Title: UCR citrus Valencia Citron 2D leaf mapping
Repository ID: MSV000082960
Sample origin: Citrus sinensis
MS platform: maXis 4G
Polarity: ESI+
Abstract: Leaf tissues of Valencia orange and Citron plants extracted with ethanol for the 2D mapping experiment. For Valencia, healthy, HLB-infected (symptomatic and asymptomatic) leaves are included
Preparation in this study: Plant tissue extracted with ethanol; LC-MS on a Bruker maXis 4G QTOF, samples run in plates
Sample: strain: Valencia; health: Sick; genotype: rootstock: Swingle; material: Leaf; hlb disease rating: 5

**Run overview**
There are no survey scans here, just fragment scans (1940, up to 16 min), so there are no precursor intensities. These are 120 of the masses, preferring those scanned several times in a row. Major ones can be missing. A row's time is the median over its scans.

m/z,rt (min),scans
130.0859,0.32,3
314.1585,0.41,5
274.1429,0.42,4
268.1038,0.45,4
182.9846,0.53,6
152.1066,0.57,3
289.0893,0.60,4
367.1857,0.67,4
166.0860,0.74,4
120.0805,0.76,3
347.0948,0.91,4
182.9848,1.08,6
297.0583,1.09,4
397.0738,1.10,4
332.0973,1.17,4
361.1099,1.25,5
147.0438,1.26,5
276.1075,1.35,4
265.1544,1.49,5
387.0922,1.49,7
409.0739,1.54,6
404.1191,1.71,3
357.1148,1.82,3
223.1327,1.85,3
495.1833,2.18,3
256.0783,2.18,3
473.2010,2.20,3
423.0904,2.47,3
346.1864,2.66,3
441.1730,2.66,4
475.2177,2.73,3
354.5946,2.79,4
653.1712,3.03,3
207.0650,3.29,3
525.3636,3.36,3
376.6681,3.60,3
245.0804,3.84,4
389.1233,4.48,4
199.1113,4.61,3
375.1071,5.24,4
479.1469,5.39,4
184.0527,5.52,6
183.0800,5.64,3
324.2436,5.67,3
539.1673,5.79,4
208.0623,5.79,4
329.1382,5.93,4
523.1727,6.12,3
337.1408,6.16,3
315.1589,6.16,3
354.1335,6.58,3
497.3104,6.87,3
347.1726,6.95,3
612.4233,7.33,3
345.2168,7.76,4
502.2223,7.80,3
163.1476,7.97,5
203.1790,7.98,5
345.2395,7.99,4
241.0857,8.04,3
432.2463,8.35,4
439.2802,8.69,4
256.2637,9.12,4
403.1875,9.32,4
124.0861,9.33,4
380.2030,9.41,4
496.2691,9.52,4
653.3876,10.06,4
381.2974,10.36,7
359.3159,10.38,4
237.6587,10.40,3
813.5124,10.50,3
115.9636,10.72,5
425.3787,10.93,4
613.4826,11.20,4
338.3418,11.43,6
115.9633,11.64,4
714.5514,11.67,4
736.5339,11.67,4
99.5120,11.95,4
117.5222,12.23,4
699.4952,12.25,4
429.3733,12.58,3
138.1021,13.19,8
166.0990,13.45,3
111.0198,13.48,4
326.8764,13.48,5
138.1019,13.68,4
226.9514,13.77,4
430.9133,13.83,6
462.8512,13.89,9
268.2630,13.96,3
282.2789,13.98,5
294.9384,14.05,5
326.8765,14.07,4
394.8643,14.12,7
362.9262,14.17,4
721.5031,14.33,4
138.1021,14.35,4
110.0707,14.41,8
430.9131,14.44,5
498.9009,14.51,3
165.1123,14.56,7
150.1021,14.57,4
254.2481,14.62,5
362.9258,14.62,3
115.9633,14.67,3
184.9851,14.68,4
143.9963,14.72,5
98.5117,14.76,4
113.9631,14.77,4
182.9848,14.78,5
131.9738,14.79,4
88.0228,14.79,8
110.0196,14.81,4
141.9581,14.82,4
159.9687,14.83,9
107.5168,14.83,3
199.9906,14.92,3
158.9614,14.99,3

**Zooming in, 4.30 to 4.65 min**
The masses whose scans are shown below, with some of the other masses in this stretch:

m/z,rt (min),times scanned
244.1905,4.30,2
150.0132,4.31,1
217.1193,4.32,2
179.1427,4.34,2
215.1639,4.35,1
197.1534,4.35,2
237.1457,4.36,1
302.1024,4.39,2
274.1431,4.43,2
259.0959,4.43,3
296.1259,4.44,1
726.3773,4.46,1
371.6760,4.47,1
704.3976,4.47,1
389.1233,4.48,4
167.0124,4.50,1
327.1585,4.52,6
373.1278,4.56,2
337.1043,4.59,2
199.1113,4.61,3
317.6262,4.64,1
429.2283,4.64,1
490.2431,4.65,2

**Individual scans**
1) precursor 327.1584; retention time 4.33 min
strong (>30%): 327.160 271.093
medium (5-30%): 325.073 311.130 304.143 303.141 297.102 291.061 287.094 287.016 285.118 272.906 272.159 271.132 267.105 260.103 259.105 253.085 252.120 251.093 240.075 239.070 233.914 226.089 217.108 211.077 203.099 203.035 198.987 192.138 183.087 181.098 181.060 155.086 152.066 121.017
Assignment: Best ion formula, uncertain: C20H23O4+.

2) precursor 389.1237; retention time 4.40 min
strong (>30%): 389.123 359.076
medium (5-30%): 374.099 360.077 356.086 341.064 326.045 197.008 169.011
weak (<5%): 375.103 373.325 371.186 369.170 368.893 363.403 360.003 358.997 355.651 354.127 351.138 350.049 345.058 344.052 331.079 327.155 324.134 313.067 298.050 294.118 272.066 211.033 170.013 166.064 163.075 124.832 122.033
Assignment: 5-Demethylnobiletin, COc1ccc(-c2cc(=O)c3c(O)c(OC)c(OC)c(OC)c3o2)cc1OC or a close isomer (C20H20O8, [M+H]+). Class: Flavonoids.
Ranked candidates for C20H20O8 [M+H]+:
5-Demethylnobiletin, COc1ccc(-c2cc(=O)c3c(O)c(OC)c(OC)c(OC)c3o2)cc1OC 0.24
UNII-8YB4C23QVN, COc1ccc(-c2cc(=O)c3c(OC)c(OC)c(O)c(OC)c3o2)cc1OC 0.07
other 0.69
Fragment ions:
389.123 C20H21O8+ precursor
359.076 C18H15O8+ (loss of C2H6)
341.064 C18H13O7+
197.008 C8H5O6+
169.011 C7H5O5+
163.075 C10H11O2+

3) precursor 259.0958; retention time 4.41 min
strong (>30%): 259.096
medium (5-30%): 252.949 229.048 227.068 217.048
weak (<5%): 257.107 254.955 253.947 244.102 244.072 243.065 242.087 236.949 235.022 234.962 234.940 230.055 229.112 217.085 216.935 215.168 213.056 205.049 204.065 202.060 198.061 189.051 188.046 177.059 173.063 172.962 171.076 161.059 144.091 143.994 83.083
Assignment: The ion is C15H15O4+.
Ranked candidates for C15H14O4 [M+H]+:
5-Methoxyseselin, COc1cc2c(c3oc(=O)ccc13)C=CC(C)(C)O2 0.10
Xanthoxyletin, COc1c2c(cc3oc(=O)ccc13)OC(C)(C)C=C2 0.06
Alloxanthoxyletin, COc1cc2oc(=O)ccc2c2c1C=CC(C)(C)O2 0.04
Luvangetin, COc1c2c(cc3ccc(=O)oc13)C=CC(C)(C)O2 0.04
other 0.76
Fragment ions:
259.096 C15H15O4+ precursor
243.065 C14H11O4+ (loss of CH4)
229.048 C13H9O4+ (loss of C2H6)
227.068 C14H11O3+ (loss of CH4O)
217.085 C13H13O3+ (loss of C2H2O)
217.048 C12H9O4+ (loss of C3H6)
205.049 C11H9O4+ (loss of C4H6)
161.059 C10H9O2+ (loss of C5H6O2)

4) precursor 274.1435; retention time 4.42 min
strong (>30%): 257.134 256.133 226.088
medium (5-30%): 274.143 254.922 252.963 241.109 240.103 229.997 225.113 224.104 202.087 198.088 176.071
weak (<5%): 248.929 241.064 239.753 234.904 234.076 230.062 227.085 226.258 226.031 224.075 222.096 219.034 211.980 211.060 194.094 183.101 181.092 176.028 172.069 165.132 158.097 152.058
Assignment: Likely formula C16H19NO3 ([M+H]+, ion C16H20NO3+). A better scan would help confirm this.
Fragment ions:
274.143 C16H20NO3+ precursor
256.133 C16H18NO2+ (loss of H2O)
240.103 C15H14NO2+
224.104 C15H14NO+
202.087 C12H12NO2+ (loss of C4H8O)
183.101 C10H15O3+ (loss of C6H5N)
176.071 C10H10NO2+ (loss of C6H10O)

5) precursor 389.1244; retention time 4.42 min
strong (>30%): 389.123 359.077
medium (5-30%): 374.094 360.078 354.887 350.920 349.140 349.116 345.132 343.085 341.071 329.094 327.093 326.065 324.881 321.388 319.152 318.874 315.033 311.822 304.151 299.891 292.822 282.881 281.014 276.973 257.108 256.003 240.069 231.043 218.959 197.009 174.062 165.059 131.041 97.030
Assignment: The ion is C20H21O8+. A better scan would help confirm this.

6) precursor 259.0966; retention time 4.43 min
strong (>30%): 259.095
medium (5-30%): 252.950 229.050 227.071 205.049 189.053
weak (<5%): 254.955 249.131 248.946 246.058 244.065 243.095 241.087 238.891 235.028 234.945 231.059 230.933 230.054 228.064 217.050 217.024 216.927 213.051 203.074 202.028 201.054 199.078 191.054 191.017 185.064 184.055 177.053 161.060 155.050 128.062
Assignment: The ion is C15H15O4+.
Fragment ions:
259.095 C15H15O4+ precursor
241.087 C15H13O3+ (loss of H2O)
229.050 C13H9O4+ (loss of C2H6)
227.071 C14H11O3+ (loss of CH4O)
217.050 C12H9O4+ (loss of C3H6)
205.049 C11H9O4+ (loss of C4H6)
201.054 C12H9O3+ (loss of C3H6O)
189.053 C11H9O3+ (loss of C4H6O)
177.053 C10H9O3+ (loss of C5H6O)
161.060 C10H9O2+ (loss of C5H6O2)

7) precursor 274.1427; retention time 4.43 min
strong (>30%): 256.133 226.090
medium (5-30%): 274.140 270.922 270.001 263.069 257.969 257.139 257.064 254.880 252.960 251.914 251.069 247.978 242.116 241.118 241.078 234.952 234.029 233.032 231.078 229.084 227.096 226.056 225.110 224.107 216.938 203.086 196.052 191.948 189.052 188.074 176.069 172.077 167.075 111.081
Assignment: Likely formula C16H19NO3 ([M+H]+, ion C16H20NO3+).

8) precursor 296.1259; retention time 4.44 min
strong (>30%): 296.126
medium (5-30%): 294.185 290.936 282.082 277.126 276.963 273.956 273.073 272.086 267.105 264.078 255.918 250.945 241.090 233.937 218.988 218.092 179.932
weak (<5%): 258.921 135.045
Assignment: Appears at about the same time as scan 4, and the two masses fit one molecule, C16H19NO3, as [M+H]+ there and [M+Na]+ here. That would make the ion C16H19NNaO3+.

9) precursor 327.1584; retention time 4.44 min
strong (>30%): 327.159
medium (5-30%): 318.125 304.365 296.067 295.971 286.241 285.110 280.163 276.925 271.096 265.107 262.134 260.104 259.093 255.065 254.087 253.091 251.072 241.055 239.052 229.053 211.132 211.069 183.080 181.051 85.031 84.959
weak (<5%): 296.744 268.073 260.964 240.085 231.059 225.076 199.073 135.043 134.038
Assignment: Best ion formula, uncertain: C20H23O4+.

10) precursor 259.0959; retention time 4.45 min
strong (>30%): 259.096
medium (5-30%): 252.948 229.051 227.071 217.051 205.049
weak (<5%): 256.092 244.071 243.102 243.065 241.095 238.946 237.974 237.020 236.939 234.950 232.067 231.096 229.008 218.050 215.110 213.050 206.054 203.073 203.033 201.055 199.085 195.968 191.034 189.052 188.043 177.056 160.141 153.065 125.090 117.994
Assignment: Likely formula C15H14O4 ([M+H]+, ion C15H15O4+).
Ranked candidates for C15H14O4 [M+H]+:
Xanthoxyletin, COc1c2c(cc3oc(=O)ccc13)OC(C)(C)C=C2 0.10
Alloxanthoxyletin, COc1cc2oc(=O)ccc2c2c1C=CC(C)(C)O2 0.07
4-methoxy-8,8-dimethylpyrano[2,3-f]chromen-2-one, COc1cc(=O)oc2c3c(ccc12)OC(C)(C)C=C3 0.04
other 0.79
Fragment ions:
259.096 C15H15O4+ precursor
243.065 C14H11O4+ (loss of CH4)
229.051 C13H9O4+ (loss of C2H6)
227.071 C14H11O3+ (loss of CH4O)
217.051 C12H9O4+ (loss of C3H6)
205.049 C11H9O4+ (loss of C4H6)
203.033 C11H7O4+ (loss of C4H8)
201.055 C12H9O3+ (loss of C3H6O)
191.034 C10H7O4+ (loss of C5H8)
177.056 C10H9O3+ (loss of C5H6O)

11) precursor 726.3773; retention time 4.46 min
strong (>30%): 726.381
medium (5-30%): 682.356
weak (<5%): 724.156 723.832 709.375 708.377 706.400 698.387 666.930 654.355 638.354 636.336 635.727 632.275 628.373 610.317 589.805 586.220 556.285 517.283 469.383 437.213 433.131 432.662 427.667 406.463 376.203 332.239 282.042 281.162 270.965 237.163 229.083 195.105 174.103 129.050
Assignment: Likely formula C34H53N7O9 ([M+Na]+, ion C34H53N7NaO9+). This ion alone may not settle the call.
Fragment ions:
726.381 C34H53N7NaO9+ precursor
698.387 C33H53N7NaO8+ (loss of CO)
586.220 C24H33N7NaO9+
237.163 C18H21+

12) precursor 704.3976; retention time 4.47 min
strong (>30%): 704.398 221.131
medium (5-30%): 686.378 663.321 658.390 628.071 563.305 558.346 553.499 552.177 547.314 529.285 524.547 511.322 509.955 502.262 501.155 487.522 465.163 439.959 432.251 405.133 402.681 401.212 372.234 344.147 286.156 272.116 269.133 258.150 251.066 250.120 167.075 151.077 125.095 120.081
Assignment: Comes out with scan 11, and together they fit one molecule, C34H53N7O9, as [M+Na]+ there and [M+H]+ here. So this ion is probably C34H54N7O9+.
Fragment ions:
704.398 C34H54N7O9+ precursor
658.390 C33H52N7O7+ (loss of CH2O2)
465.163 C20H25N4O9+
405.133 C13H21N6O9+
272.116 C18H14N3+
221.131 C17H17+
125.095 C8H13O+
120.081 C8H10N+

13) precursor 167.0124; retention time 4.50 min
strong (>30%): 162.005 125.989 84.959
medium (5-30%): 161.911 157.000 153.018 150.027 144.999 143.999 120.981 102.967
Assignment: Reads as inorganic or metal-containing ion.

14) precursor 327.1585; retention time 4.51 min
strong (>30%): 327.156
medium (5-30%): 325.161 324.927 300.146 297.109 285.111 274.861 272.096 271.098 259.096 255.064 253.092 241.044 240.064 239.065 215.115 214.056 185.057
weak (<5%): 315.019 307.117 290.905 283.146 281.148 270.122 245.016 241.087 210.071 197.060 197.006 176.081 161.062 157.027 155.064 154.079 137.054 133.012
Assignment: Best ion formula, uncertain: C20H23O4+.

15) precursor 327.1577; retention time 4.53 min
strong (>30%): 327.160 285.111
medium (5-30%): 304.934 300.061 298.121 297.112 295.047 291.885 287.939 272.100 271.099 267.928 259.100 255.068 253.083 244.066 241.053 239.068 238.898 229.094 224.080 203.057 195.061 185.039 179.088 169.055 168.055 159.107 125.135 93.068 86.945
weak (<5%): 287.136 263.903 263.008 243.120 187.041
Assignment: Best ion formula, uncertain: C20H23O4+. A better scan would help confirm this.

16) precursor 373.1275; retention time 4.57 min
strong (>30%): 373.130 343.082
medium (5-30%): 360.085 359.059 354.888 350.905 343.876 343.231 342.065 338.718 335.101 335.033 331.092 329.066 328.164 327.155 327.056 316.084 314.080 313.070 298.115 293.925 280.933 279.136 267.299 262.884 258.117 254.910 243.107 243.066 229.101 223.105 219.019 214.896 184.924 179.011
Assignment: The ion is C20H21O7+. A better scan would help confirm this.

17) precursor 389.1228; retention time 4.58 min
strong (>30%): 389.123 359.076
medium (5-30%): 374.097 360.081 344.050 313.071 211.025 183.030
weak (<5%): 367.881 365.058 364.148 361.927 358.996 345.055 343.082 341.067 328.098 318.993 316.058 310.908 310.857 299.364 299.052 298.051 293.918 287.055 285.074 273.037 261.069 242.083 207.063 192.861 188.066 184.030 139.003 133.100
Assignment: Likely formula C20H20O8 ([M+H]+, ion C20H21O8+). Class: Flavonoids.
Fragment ions:
389.123 C20H21O8+ precursor
359.076 C18H15O8+ (loss of C2H6)
341.067 C18H13O7+
313.071 C17H13O6+ (loss of C3H8O2)
285.074 C16H13O5+
183.030 C8H7O5+

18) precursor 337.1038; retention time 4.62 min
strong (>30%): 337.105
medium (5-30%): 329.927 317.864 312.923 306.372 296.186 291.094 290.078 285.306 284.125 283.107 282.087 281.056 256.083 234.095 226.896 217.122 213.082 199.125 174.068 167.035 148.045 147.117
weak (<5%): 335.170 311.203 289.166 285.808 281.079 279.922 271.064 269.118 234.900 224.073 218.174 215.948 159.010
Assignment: The ion is C18H18NaO5+. This ion alone may not settle the call.

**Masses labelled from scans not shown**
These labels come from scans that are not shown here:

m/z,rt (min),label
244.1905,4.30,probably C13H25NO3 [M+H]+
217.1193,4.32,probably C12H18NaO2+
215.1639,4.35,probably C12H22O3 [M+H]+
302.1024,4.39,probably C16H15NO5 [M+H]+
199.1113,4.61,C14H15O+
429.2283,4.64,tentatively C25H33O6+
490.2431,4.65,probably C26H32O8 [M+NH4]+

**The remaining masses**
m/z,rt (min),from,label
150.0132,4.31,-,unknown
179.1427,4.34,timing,probably [M+H-2H2O]+ of the molecule that gives 215.1639 (C12H22O3)
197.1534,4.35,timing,probably [M+H-H2O]+ of the molecule that gives 215.1639 (C12H22O3)
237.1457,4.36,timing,probably [M+Na]+ of the molecule that gives 215.1639 (C12H22O3)
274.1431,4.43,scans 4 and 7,probably C16H19NO3 [M+H]+
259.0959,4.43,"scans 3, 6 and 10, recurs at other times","probably C15H14O4 [M+H]+ (perhaps background, or a peak's tail)"
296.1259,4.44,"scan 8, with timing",probably [M+Na]+ of the molecule that gives 274.1431 (C16H19NO3)
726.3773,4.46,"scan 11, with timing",probably [M+Na]+ of the molecule that gives 704.3976 (C34H53N7O9)
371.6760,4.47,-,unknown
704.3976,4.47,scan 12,probably C34H53N7O9 [M+H]+
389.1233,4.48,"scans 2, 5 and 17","5-Demethylnobiletin or an isomer, C20H20O8 [M+H]+"
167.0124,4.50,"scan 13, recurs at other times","probably an inorganic or metal-containing ion (perhaps background, or a peak's tail)"
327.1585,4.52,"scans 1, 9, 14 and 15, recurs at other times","tentatively C20H23O4+ (perhaps background, or a peak's tail)"
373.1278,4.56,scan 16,probably C20H21O7+
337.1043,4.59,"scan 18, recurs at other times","probably C18H18NaO5+ (perhaps background, or a peak's tail)"
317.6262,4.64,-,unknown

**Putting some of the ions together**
- At 4.35 min, 4 masses probably come from one molecule, C12H22O3: 215.1639 [M+H]+, 237.1457 [M+Na]+, 197.1534 [M+H-H2O]+ and 179.1427 [M+H-2H2O]+.
- At 4.43 min, 2 masses probably come from one molecule, C16H19NO3: 274.1431 [M+H]+ and 296.1259 [M+Na]+.
- At 4.47 min, 2 masses probably come from one molecule, C34H53N7O9: 704.3976 [M+H]+ and 726.3773 [M+Na]+.